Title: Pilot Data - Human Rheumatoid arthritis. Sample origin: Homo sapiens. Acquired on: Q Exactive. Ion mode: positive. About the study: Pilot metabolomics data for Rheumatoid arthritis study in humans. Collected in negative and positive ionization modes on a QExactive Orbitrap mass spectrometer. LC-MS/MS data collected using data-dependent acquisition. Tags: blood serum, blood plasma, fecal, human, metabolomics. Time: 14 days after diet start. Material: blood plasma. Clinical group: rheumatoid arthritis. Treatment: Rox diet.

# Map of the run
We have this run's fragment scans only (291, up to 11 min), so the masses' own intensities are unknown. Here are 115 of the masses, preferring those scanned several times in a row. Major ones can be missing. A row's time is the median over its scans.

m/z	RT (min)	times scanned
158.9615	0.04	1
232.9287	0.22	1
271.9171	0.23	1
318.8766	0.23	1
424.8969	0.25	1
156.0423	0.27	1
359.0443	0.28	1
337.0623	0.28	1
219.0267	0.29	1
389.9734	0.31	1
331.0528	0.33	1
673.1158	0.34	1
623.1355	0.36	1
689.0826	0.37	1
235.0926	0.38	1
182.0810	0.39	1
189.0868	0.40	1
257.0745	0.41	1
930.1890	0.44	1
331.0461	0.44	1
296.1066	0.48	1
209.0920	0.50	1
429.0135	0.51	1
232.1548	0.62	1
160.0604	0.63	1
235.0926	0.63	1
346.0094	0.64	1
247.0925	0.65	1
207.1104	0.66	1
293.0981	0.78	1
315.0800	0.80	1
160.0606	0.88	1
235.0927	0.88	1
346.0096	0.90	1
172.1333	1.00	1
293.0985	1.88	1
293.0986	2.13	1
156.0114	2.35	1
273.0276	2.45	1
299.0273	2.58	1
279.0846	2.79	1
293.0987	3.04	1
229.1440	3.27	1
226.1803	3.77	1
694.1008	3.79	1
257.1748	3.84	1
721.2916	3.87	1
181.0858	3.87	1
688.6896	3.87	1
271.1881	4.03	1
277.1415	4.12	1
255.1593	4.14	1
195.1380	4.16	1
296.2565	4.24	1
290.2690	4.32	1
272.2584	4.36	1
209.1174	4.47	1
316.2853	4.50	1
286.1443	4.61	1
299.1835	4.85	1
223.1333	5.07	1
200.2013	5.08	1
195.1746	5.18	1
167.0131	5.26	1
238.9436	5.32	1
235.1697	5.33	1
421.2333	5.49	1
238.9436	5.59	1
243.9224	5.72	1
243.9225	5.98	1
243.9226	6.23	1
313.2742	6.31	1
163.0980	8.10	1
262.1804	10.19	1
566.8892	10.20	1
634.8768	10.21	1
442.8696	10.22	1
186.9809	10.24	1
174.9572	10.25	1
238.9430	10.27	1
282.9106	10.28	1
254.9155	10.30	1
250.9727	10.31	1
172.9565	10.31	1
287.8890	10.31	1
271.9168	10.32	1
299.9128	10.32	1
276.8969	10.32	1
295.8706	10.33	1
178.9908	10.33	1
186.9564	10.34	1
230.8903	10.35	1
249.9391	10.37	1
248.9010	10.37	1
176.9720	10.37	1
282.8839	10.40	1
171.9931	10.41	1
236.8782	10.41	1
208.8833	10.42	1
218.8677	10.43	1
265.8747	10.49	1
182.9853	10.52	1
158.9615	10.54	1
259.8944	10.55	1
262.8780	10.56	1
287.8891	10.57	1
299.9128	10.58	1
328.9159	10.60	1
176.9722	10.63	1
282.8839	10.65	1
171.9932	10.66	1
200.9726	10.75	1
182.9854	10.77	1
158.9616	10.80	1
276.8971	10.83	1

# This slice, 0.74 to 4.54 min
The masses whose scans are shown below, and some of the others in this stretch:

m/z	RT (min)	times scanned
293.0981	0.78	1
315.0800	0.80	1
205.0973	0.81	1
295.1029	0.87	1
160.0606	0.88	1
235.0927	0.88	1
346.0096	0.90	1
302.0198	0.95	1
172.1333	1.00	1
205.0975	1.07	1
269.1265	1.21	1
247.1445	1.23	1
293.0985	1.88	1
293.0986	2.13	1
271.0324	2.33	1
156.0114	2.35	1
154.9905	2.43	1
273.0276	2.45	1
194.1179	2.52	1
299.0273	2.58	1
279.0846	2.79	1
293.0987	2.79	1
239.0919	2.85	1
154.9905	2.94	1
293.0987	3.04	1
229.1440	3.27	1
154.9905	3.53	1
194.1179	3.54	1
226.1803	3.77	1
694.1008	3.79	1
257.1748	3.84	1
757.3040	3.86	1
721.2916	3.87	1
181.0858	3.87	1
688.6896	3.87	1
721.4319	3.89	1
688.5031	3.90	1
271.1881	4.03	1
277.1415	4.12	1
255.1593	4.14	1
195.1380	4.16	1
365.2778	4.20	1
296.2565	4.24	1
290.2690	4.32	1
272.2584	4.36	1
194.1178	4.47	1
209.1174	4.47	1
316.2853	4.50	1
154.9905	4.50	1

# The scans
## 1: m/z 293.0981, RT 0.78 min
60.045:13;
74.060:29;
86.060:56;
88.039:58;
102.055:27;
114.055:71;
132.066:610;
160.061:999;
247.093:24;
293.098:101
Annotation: EDTA, C10H16N2O8, [M+H]+, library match (level 2). SMILES O=C(O)CN(CCN(CC(=O)O)CC(=O)O)CC(=O)O.
Peak assignments:
m/z 60.045 C2H6NO+
m/z 74.060 C3H8NO+
m/z 86.060 C4H8NO+
m/z 88.039 C3H6NO2+
m/z 102.055 C4H8NO2+
m/z 114.055 C5H8NO2+
m/z 132.066 C5H10NO3+
m/z 160.061 C6H10NO4+ from *CCN(CC(=O)O)CC(=O)O
m/z 247.093 C9H15N2O6+
m/z 293.098 C10H17N2O8+ (precursor)

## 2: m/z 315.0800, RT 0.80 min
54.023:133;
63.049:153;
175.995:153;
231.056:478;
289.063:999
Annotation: Comes out with scan 1, and together they fit one molecule, C10H16N2O8, as [M+H]+ there and [M+Na]+ here. [M+Na]+ of C10H16N2O8, probably EDTA, O=C(O)CN(CCN(CC(=O)O)CC(=O)O)CC(=O)O. (p = 0.88). Likely class: Carboxylic acids and derivatives. This ion alone may not settle the call.
Peak assignments:
m/z 175.995 C5H4O7+•
m/z 289.063 C8H14N2NaO8+

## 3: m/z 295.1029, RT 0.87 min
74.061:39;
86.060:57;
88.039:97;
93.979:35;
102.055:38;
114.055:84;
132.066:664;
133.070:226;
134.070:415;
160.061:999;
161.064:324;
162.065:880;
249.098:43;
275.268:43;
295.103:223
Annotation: Best ion formula, uncertain: C10H17N2O8+. The selected precursor is its M+2 isotope peak.

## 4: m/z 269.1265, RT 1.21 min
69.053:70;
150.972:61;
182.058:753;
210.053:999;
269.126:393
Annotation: Best ion formula, uncertain: C14H18N2NaO2+. (p = 0.56).
Peak assignments:
m/z 182.058 C10H9NNaO+
m/z 210.053 C11H9NNaO2+
m/z 269.126 C14H18N2NaO2+ (precursor)

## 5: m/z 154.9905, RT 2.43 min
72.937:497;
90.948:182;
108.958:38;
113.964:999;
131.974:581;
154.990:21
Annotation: Likely inorganic or metal-containing ion. (p = 0.80)

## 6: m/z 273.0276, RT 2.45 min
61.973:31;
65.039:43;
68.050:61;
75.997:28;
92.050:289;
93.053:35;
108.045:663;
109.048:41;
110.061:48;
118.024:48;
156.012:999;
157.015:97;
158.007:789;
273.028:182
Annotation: No formula scored well. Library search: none.

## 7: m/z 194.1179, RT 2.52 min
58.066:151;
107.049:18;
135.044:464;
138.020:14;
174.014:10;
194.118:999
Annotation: Tentatively (4-carboxyphenyl)methyl-trimethylazanium, C[N+](C)(C)Cc1ccc(C(=O)O)cc1 (C11H16NO2, [M]+). (p = 0.58).
Chance of each structure for C11H16NO2 [M]+:
(4-carboxyphenyl)methyl-trimethylazanium, C[N+](C)(C)Cc1ccc(C(=O)O)cc1, p=58%
(3-carboxyphenyl)methyl-trimethylazanium, C[N+](C)(C)Cc1cccc(C(=O)O)c1, p=6%
none of these, p=36%
Peak assignments:
m/z 58.066 C3H8N+
m/z 135.044 C8H7O2+
m/z 194.118 C11H16NO2+ (precursor)

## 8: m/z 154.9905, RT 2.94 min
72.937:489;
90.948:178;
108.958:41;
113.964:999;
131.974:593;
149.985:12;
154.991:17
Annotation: Likely inorganic or metal-containing ion. (p = 0.80)

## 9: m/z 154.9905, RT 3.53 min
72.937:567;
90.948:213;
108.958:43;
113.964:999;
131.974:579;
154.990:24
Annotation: Likely inorganic or metal-containing ion. (p = 0.80)

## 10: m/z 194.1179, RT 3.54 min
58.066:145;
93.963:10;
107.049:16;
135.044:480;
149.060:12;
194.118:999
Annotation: Tentatively (4-carboxyphenyl)methyl-trimethylazanium, C[N+](C)(C)Cc1ccc(C(=O)O)cc1 (C11H16NO2, [M]+). (p = 0.58).
Chance of each structure for C11H16NO2 [M]+:
(4-carboxyphenyl)methyl-trimethylazanium, C[N+](C)(C)Cc1ccc(C(=O)O)cc1, p=58%
(3-carboxyphenyl)methyl-trimethylazanium, C[N+](C)(C)Cc1cccc(C(=O)O)c1, p=6%
none of these, p=36%
Peak assignments:
m/z 58.066 C3H8N+
m/z 135.044 C8H7O2+
m/z 194.118 C11H16NO2+ (precursor)

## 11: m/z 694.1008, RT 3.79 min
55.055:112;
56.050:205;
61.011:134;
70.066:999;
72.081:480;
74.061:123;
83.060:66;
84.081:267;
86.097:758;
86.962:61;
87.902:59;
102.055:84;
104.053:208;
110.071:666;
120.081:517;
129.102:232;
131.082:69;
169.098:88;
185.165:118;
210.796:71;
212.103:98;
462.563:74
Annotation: No formula scored well. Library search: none.

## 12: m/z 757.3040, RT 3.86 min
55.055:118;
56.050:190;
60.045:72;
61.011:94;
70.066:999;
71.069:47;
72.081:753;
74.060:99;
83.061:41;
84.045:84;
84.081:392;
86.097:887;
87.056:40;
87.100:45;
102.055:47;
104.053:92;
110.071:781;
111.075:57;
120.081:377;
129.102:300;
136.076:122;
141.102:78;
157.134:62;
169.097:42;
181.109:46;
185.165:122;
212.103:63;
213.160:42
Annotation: No formula scored well. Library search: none.

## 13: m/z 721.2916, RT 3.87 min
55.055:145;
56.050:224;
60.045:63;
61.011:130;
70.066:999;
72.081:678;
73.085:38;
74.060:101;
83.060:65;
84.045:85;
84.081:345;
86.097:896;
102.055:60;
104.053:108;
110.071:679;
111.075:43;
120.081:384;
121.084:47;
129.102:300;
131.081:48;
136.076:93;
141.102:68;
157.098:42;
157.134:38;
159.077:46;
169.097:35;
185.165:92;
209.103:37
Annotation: No formula scored well. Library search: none.

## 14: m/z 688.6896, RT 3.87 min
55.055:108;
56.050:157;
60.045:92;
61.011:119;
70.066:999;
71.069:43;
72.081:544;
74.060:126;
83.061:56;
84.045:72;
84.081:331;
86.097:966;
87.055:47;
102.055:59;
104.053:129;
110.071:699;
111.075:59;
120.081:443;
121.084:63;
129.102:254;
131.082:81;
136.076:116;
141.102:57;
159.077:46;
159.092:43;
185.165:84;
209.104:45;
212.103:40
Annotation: No formula scored well. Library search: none.

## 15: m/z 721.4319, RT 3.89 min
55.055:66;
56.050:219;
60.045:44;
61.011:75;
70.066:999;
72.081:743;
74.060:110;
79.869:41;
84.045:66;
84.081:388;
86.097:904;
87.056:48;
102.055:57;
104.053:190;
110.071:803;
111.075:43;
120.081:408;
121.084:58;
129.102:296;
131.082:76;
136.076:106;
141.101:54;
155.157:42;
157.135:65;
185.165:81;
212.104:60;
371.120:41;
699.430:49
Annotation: No formula scored well. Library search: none.

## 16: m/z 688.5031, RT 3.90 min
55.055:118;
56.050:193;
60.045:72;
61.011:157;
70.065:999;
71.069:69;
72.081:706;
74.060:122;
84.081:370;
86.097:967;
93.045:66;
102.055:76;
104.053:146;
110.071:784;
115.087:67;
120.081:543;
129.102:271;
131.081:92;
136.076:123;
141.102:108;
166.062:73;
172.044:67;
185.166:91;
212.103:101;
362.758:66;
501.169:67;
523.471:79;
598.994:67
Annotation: No formula scored well. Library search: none.

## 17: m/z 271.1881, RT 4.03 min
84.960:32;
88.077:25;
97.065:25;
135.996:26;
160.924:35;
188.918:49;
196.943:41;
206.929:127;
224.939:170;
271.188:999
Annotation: Likely inorganic or metal-containing ion. (p = 0.80)

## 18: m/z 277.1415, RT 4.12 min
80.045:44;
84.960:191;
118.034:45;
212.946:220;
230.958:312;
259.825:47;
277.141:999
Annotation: Ion formula C14H22NaO4+; adduct and structure open. This ion alone may not settle the call.

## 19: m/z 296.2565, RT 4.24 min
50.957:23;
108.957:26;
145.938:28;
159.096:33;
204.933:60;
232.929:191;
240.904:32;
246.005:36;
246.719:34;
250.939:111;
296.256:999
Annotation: Likely inorganic or metal-containing ion. A better scan would help confirm this. (p = 0.78)

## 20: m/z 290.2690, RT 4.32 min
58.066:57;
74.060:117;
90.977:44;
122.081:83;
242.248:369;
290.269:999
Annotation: Likely formula C16H35NO3 ([M+H]+, ion C16H36NO3+). (p = 0.77).
Peak assignments:
m/z 58.066 C3H8N+
m/z 74.060 C3H8NO+
m/z 122.081 C4H12NO3+
m/z 242.248 C15H32NO+
m/z 290.269 C16H36NO3+ (precursor)

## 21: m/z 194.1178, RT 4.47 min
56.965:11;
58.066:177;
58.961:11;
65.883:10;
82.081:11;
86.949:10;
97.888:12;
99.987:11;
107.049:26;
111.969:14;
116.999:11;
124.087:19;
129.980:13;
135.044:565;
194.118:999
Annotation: Tentatively (4-carboxyphenyl)methyl-trimethylazanium, C[N+](C)(C)Cc1ccc(C(=O)O)cc1 (C11H16NO2, [M]+). (p = 0.58).
Chance of each structure for C11H16NO2 [M]+:
(4-carboxyphenyl)methyl-trimethylazanium, C[N+](C)(C)Cc1ccc(C(=O)O)cc1, p=58%
(3-carboxyphenyl)methyl-trimethylazanium, C[N+](C)(C)Cc1cccc(C(=O)O)c1, p=6%
none of these, p=36%
Peak assignments:
m/z 58.066 C3H8N+
m/z 107.049 C7H7O+
m/z 135.044 C8H7O2+
m/z 194.118 C11H16NO2+ (precursor)

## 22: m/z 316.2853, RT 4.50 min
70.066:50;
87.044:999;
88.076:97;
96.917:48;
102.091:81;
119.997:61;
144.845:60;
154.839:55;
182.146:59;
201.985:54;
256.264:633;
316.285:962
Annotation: [M+H]+ of C18H37NO3; a weak lead is 2-[dodecyl(2-hydroxyethyl)amino]ethyl acetate, CCCCCCCCCCCCN(CCO)CCOC(C)=O or something close to it. (p = 0.57).
Peak assignments:
m/z 70.066 C4H8N+
m/z 87.044 C4H7O2+
m/z 88.076 C4H10NO+
m/z 102.091 C5H12NO+
m/z 256.264 C16H34NO+
m/z 316.285 C18H38NO3+ (precursor)

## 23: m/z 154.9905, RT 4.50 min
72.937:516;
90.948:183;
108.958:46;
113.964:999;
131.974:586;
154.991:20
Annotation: Likely inorganic or metal-containing ion. (p = 0.80)

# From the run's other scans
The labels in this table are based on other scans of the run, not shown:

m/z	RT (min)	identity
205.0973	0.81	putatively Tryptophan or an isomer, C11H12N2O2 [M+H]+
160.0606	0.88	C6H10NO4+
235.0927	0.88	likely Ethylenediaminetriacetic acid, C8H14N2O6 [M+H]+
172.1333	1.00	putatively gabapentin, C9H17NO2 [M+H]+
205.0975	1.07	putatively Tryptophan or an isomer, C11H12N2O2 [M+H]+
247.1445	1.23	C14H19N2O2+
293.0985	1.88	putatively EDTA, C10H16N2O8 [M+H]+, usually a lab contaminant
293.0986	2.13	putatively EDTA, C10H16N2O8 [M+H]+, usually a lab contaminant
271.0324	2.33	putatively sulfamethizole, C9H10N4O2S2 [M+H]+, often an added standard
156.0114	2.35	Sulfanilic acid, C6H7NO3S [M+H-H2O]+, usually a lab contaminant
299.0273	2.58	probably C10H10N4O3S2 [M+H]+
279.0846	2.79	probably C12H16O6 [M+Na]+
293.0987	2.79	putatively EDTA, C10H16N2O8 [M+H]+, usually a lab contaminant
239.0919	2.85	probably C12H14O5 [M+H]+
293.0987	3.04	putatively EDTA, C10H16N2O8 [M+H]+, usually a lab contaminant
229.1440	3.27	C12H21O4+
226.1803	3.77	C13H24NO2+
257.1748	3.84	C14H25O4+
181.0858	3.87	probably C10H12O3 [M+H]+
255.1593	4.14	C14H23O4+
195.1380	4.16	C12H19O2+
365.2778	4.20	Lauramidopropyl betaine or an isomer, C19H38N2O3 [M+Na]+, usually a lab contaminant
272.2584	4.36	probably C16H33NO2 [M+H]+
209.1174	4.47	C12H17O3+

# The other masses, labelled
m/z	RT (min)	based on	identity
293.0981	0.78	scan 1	putatively EDTA, C10H16N2O8 [M+H]+, usually a lab contaminant
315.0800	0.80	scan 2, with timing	probably [M+Na]+ of the molecule that gives 293.0981 (putatively EDTA), usually a lab contaminant
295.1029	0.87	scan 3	perhaps an isotope peak of C10H17N2O8+
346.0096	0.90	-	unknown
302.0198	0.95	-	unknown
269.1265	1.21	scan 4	tentatively C14H18N2NaO2+
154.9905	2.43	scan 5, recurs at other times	probably an inorganic or metal-containing ion (perhaps background, or a peak's tail)
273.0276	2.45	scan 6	unknown
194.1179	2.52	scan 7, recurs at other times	tentatively (4-carboxyphenyl)methyl-trimethylazanium, C11H16NO2 [M]+, usually a lab contaminant (perhaps background, or a peak's tail)
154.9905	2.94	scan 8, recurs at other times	probably an inorganic or metal-containing ion (perhaps background, or a peak's tail)
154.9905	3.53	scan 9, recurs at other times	probably an inorganic or metal-containing ion (perhaps background, or a peak's tail)
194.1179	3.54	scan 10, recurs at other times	tentatively (4-carboxyphenyl)methyl-trimethylazanium, C11H16NO2 [M]+, usually a lab contaminant (perhaps background, or a peak's tail)
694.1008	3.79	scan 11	unknown
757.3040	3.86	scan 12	unknown
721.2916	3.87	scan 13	unknown
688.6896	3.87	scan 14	unknown
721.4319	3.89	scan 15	unknown
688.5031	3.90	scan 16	unknown
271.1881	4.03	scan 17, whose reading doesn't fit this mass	unknown
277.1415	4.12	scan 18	probably C14H22NaO4+
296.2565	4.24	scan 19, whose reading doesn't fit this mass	unknown
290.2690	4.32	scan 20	probably C16H35NO3 [M+H]+
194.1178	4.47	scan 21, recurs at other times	tentatively (4-carboxyphenyl)methyl-trimethylazanium, C11H16NO2 [M]+, usually a lab contaminant (perhaps background, or a peak's tail)
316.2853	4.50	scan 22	tentatively 2-[dodecyl(2-hydroxyethyl)amino]ethyl acetate or an isomer, C18H37NO3 [M+H]+, usually a lab contaminant
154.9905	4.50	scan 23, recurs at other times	probably an inorganic or metal-containing ion (perhaps background, or a peak's tail)

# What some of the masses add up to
- At 0.78 min, 2 masses probably come from one molecule, putatively EDTA (C10H16N2O8), usually a lab contaminant: 293.0981 [M+H]+ and 315.0800 [M+Na]+.